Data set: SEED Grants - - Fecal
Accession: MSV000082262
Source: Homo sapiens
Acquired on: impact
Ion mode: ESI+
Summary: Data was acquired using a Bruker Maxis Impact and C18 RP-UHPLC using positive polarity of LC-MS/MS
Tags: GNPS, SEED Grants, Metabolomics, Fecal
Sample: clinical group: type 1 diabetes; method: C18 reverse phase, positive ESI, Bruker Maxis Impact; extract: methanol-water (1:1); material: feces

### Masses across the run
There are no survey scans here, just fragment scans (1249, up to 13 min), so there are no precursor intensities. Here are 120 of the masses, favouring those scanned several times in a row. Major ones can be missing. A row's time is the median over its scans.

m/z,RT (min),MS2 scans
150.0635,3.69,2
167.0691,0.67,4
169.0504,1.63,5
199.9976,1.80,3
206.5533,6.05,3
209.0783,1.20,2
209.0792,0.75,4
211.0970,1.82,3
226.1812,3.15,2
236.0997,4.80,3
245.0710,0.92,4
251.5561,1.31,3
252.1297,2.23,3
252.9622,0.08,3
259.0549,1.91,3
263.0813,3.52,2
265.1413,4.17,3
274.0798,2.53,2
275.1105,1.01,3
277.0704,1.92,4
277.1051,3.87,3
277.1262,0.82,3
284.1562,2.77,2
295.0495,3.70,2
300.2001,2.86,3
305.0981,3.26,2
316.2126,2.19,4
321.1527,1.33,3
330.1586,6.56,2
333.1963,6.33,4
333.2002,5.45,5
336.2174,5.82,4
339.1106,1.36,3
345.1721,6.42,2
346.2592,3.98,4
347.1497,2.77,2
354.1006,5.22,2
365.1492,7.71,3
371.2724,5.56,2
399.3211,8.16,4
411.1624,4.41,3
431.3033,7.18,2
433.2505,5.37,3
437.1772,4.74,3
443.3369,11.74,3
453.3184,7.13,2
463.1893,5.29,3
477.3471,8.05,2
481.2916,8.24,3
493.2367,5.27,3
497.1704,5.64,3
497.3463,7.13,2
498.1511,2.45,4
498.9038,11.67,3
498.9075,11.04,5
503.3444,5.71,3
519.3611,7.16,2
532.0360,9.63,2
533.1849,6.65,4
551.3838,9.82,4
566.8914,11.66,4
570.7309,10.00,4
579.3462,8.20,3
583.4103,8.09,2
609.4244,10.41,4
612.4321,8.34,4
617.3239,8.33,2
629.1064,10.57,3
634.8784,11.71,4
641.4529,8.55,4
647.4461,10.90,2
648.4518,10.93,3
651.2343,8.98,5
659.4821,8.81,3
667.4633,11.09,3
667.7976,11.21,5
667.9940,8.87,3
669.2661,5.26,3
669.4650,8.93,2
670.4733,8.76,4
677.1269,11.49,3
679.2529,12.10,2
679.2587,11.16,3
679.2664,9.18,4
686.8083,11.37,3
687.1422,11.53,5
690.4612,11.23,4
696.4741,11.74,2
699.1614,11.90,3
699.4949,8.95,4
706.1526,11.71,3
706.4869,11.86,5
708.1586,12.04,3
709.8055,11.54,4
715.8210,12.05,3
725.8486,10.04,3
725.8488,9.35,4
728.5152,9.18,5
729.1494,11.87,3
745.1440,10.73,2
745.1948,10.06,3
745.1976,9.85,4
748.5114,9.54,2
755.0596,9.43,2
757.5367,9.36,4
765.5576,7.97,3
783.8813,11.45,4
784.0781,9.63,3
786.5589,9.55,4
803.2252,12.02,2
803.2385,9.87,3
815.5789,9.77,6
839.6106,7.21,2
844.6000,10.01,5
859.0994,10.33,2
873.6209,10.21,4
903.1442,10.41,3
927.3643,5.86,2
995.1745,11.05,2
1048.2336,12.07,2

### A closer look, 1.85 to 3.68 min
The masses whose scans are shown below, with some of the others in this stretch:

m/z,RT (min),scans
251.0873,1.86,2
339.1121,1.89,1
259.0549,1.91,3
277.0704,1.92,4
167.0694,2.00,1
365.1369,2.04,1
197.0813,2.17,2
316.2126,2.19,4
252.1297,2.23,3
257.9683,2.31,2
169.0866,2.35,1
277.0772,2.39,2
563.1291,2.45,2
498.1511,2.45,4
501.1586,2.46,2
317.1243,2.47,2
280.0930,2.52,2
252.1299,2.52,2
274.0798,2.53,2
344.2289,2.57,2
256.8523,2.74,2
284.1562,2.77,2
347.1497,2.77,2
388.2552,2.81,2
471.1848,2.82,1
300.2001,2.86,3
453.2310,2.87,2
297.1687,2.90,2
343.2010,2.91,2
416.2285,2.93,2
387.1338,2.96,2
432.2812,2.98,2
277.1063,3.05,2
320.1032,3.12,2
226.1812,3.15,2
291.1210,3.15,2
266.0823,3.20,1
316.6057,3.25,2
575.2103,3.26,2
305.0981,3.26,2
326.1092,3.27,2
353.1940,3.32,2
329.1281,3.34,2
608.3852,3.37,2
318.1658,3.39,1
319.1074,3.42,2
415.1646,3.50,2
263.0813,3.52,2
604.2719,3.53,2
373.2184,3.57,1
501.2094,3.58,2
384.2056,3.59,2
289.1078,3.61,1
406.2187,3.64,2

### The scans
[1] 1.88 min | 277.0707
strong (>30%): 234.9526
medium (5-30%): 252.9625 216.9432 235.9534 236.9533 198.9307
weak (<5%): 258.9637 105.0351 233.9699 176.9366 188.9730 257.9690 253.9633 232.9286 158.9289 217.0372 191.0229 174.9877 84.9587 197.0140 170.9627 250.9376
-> Likely inorganic or metal-containing ion. Confidence 0.80.

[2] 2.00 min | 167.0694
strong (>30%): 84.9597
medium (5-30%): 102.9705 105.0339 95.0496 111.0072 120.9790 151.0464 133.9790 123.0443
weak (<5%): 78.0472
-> The ion is C9H11O3+. Some main peaks are unassigned, so the spectrum may be mixed.

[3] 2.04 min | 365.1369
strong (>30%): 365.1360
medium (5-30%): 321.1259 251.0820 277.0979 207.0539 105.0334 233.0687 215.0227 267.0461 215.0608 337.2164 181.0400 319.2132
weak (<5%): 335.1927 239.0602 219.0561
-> The ion is C20H22NaO5+. This ion alone may not settle the call.

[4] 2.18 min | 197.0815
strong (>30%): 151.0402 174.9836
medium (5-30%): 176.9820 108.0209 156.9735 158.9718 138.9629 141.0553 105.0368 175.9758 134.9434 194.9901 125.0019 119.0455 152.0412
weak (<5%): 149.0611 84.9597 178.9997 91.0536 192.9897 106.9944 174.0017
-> Ion formula probably C10H13O4+. Confidence 0.64.
Peak assignments: 91.0536 C7H7+ | 141.0553 C7H9O3+ loss of C3H4O | 149.0611 C9H9O2+ loss of CH4O2 | 151.0402 C8H7O3+ loss of C2H6O
Possible structures for C10H12O4 [M+H]+ (probability): Ethyl vanillate, CCOC(=O)c1ccc(O)c(OC)c1, p=0.29 | not listed, p=0.71

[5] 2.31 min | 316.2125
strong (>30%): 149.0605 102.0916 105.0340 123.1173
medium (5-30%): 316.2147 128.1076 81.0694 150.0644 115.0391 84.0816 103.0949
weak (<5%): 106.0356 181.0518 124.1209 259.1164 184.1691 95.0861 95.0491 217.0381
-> Likely formula C16H29NO5 ([M+H]+, ion C16H30NO5+). Confidence 0.88.
Peak assignments: 81.0694 C6H9+ | 84.0816 C5H10N+ | 102.0916 C5H12NO+ | 105.0340 C7H5O+ | 115.0391 C5H7O3+ | 123.1173 C9H15+ | 128.1076 C7H14NO+ | 149.0605 C9H9O2+ | 316.2147 C16H30NO5+ precursor
Possible structures for C16H29NO5 [M+H]+ (probability): COC(=O)CCC(=O)OCCN1C(C)(C)CC(O)CC1(C)C, p=0.21 | COC(=O)CCC(=O)OC1CC(C)(C)N(CCO)C(C)(C)C1 (in silico), p=0.06 | not listed, p=0.73

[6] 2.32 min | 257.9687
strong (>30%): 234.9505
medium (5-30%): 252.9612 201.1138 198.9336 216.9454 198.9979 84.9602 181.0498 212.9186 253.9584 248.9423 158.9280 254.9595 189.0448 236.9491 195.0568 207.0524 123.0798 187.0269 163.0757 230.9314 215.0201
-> Likely inorganic or metal-containing ion. Confidence 0.80.

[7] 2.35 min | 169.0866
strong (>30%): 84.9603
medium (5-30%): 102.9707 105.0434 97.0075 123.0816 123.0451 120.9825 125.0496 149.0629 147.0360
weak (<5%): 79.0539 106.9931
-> Ion formula probably C9H13O3+. Some main peaks are unassigned, so the spectrum may be mixed.

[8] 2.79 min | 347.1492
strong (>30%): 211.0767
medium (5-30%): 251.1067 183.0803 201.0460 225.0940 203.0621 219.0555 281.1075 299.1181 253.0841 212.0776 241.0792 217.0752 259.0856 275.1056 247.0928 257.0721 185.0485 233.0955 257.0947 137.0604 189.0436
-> Likely formula C19H22O6 ([M+H]+, ion C19H23O6+). A better scan would help confirm this. Confidence 0.91.
Peak assignments: 137.0604 C8H9O2+ | 183.0803 C13H11O+ | 211.0767 C14H11O2+ | 225.0940 C15H13O2+ | 233.0955 C17H13O+ | 251.1067 C17H15O2+ | 253.0841 C16H13O3+ | 257.0947 C19H13O+ | 275.1056 C19H15O2+
Possible structures for C19H22O6 [M+H]+ (probability): Oc1ccc2cc1-c1cc(ccc1O)CC(O)C(O)CC(O)C(O)C2, p=0.32 | Oc1ccc2cc1-c1cc(ccc1O)CC(O)C(O)C(O)CC(O)C2, p=0.10 | not listed, p=0.58

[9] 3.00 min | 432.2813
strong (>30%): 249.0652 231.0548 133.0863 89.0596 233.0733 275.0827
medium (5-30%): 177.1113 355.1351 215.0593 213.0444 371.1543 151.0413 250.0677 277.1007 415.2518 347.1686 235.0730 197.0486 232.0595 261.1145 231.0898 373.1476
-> Ion formula probably C18H42NO10+.

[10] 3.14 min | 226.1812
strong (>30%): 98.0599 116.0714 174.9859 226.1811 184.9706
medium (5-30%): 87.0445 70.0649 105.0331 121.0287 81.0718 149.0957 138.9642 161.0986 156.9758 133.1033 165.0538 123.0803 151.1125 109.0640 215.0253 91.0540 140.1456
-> Likely formula C13H23NO2 ([M+H]+, ion C13H24NO2+). Confidence 0.74.
Peak assignments: 70.0649 C4H8N+ | 81.0718 C6H9+ | 87.0445 C4H7O2+ | 91.0540 C7H7+ | 98.0599 C5H8NO+ | 105.0331 C7H5O+ | 109.0640 C7H9O+ | 116.0714 C5H10NO2+ | 123.0803 C8H11O+ | 133.1033 C10H13+ | 149.0957 C10H13O+ | 151.1125 C10H15O+ loss of C3H9NO | 226.1811 C13H24NO2+ precursor

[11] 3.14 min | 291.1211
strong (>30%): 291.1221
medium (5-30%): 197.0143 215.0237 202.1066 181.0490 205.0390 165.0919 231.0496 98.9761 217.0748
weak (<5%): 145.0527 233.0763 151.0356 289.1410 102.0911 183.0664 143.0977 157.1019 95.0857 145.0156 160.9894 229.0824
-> Ion formula probably C14H20NaO5+. A better scan would help confirm this.

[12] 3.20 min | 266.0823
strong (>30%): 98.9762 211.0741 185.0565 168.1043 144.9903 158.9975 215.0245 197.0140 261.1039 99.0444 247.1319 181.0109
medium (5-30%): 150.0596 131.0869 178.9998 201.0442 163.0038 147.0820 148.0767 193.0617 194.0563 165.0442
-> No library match. No confident formula. Losses from the precursor: H3PO4 to 168.1043.

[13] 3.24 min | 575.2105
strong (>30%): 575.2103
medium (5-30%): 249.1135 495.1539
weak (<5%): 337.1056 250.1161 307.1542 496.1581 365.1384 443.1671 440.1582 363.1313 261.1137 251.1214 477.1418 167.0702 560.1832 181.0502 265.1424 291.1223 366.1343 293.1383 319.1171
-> Likely Lyoniside, COc1cc(C2c3c(cc(OC)c(O)c3OC)CC(CO)C2COC2OCC(O)C(O)C2O)cc(OC)c1O or a close isomer (C27H36O12, [M+Na]+). Confidence 0.79.
Peak assignments: 181.0502 C9H9O4+ | 249.1135 C14H17O4+ | 261.1137 C15H17O4+ | 337.1056 C18H18NaO5+ | 363.1313 C15H23O10+ | 443.1671 C22H28NaO8+ | 575.2103 C27H36NaO12+ precursor
Possible structures for C27H36O12 [M+Na]+ (probability): Lyoniside, COc1cc(C2c3c(cc(OC)c(O)c3OC)CC(CO)C2COC2OCC(O)C(O)C2O)cc(OC)c1O, p=0.25 | COc1cc(C2c3c(cc(OC)c(OC4OCC(O)C(O)C4O)c3OC)CC(CO)C2CO)cc(OC)c1O, p=0.05 | not listed, p=0.70

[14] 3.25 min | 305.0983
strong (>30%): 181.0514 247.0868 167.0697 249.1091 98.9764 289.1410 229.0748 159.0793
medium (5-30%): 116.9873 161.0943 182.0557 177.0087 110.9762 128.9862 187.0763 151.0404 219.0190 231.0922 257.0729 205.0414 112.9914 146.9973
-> Reads as calcium adduct ion (CaC11H23NO4S+). Confidence 0.57.

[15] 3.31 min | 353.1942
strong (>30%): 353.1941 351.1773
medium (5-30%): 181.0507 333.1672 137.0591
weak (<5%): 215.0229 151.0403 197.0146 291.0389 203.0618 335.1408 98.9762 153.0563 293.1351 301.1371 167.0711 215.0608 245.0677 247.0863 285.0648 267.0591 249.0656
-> Ion formula probably C17H30NaO6+. This spectrum alone may not be enough to confirm it.

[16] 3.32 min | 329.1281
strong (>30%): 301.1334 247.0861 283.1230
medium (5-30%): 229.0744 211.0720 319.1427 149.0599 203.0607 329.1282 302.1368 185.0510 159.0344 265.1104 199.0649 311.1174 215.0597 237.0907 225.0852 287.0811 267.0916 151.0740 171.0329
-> Likely metal adduct ion. A better scan would help confirm this. Confidence 0.72.

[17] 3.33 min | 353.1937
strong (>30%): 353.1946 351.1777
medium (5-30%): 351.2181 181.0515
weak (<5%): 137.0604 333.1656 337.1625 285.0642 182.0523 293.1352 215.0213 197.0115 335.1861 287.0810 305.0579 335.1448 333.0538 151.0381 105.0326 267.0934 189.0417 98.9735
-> Ion formula probably C17H30NaO6+. This spectrum alone may not be enough to confirm it.

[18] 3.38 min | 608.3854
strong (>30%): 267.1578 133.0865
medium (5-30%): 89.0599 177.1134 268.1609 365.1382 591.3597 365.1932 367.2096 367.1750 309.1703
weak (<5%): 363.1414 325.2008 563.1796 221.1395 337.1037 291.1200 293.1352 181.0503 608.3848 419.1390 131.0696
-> [M+NH4]+ of C26H54O14; best candidate, uncertain: HO-PEG13-OH, OCCOCCOCCOCCOCCOCCOCCOCCOCCOCCOCCOCCOCCO. Confidence 0.67.
Peak assignments: 89.0599 C4H9O2+ | 133.0865 C6H13O3+ | 177.1134 C8H17O4+ | 267.1578 C15H23O4+ | 309.1703 C17H25O5+ | 591.3597 C26H55O14+ loss of NH3 | 608.3848 C26H58NO14+ precursor
Possible structures for C26H54O14 [M+NH4]+ (probability): HO-PEG13-OH, OCCOCCOCCOCCOCCOCCOCCOCCOCCOCCOCCOCCOCCO, p=0.67 | not listed, p=0.33

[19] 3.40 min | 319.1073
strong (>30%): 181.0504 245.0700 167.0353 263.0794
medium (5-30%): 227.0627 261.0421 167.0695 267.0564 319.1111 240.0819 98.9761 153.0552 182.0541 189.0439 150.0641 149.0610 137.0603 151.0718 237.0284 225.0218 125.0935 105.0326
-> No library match. Ranked ion formulas (unconfirmed): C11H19N4O5S+, score 0.21.

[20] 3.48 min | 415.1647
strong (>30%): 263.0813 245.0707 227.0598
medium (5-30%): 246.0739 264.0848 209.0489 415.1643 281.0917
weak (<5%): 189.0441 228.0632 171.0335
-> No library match. Ranked ion formulas (unconfirmed): C17H27N4O6S+, score 0.10.

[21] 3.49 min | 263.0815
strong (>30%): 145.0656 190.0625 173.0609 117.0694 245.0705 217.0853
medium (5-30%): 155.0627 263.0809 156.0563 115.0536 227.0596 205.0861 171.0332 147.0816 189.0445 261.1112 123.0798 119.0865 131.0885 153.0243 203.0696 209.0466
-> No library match. No confident formula. Losses from the precursor: H2O to 245.0705, 2 H2O to 227.0596.

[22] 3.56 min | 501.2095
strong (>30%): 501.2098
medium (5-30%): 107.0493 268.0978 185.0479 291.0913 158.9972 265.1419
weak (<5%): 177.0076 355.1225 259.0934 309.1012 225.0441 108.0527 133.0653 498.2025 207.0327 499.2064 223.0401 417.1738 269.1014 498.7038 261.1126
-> Reads as calcium adduct ion (CaC18H39NO12+). Confidence 0.57.

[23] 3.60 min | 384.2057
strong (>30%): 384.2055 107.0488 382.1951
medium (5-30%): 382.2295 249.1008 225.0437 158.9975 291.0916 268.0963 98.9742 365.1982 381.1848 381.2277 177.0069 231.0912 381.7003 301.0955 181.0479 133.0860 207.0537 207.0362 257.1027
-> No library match. No confident formula.

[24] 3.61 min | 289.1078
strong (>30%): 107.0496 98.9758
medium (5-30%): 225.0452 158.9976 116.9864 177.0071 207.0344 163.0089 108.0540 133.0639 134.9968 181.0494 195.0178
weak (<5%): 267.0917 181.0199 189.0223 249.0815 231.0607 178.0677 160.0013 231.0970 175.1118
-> Ion formula probably C14H18NaO5+. This spectrum alone may not be enough to confirm it. Some main peaks are unassigned, so the spectrum may be mixed.

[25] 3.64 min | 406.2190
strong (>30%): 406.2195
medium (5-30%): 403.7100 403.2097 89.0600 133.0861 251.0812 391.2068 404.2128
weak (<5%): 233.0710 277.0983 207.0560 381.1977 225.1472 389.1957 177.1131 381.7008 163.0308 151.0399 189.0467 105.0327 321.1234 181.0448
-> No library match. No confident formula. Losses from the precursor: NH3 to 389.1957. Fragments with one fitting formula: 89.0600 C4H9O2+. Commonly read as 89.0600 (polyethylene glycol unit), though other structures fit.

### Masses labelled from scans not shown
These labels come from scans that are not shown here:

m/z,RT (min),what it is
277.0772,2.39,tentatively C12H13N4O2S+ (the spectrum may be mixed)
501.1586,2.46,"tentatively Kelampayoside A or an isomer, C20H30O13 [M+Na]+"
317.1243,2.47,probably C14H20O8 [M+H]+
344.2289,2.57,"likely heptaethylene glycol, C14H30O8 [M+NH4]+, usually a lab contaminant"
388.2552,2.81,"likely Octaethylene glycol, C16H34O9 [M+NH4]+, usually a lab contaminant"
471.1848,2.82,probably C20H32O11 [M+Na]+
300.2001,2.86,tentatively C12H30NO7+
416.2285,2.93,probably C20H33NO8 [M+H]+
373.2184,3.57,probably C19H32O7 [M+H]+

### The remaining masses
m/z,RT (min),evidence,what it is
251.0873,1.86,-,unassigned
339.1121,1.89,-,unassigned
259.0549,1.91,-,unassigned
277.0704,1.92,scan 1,probably an inorganic or metal-containing ion
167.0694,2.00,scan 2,probably C9H11O3+ (the spectrum may be mixed)
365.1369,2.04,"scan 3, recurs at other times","probably C20H22NaO5+ (perhaps background, or a peak's tail)"
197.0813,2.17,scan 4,tentatively C10H13O4+
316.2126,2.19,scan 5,probably C16H29NO5 [M+H]+
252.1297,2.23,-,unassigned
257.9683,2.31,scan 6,probably an inorganic or metal-containing ion
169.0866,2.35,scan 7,tentatively C9H13O3+ (the spectrum may be mixed)
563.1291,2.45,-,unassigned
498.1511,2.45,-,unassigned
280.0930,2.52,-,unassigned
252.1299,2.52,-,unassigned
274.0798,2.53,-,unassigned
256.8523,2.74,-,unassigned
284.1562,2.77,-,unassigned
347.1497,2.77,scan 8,probably C19H22O6 [M+H]+
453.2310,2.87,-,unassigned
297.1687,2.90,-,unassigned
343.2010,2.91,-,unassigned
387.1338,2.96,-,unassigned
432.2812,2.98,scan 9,tentatively C18H42NO10+
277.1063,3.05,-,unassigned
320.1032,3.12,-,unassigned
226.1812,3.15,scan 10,probably C13H23NO2 [M+H]+
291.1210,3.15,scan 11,tentatively C14H20NaO5+
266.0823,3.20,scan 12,unassigned
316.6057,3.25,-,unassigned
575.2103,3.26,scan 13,"likely Lyoniside or an isomer, C27H36O12 [M+Na]+"
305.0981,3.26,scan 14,probably a calcium adduct ion
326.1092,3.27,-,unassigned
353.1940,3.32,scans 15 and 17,tentatively C17H30NaO6+
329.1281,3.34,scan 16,probably a metal adduct ion
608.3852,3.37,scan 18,"tentatively HO-PEG13-OH, C26H54O14 [M+NH4]+, usually a lab contaminant"
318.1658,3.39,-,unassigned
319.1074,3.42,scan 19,unassigned
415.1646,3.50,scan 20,unassigned
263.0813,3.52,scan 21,unassigned
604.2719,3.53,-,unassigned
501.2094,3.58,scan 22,probably a calcium adduct ion
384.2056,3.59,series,"probably an ethoxylated polymer, in a series with steps of C2H4O"
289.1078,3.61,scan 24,tentatively C14H18NaO5+ (the spectrum may be mixed)
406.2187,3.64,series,"probably an ethoxylated polymer, in a series with steps of C2H4O"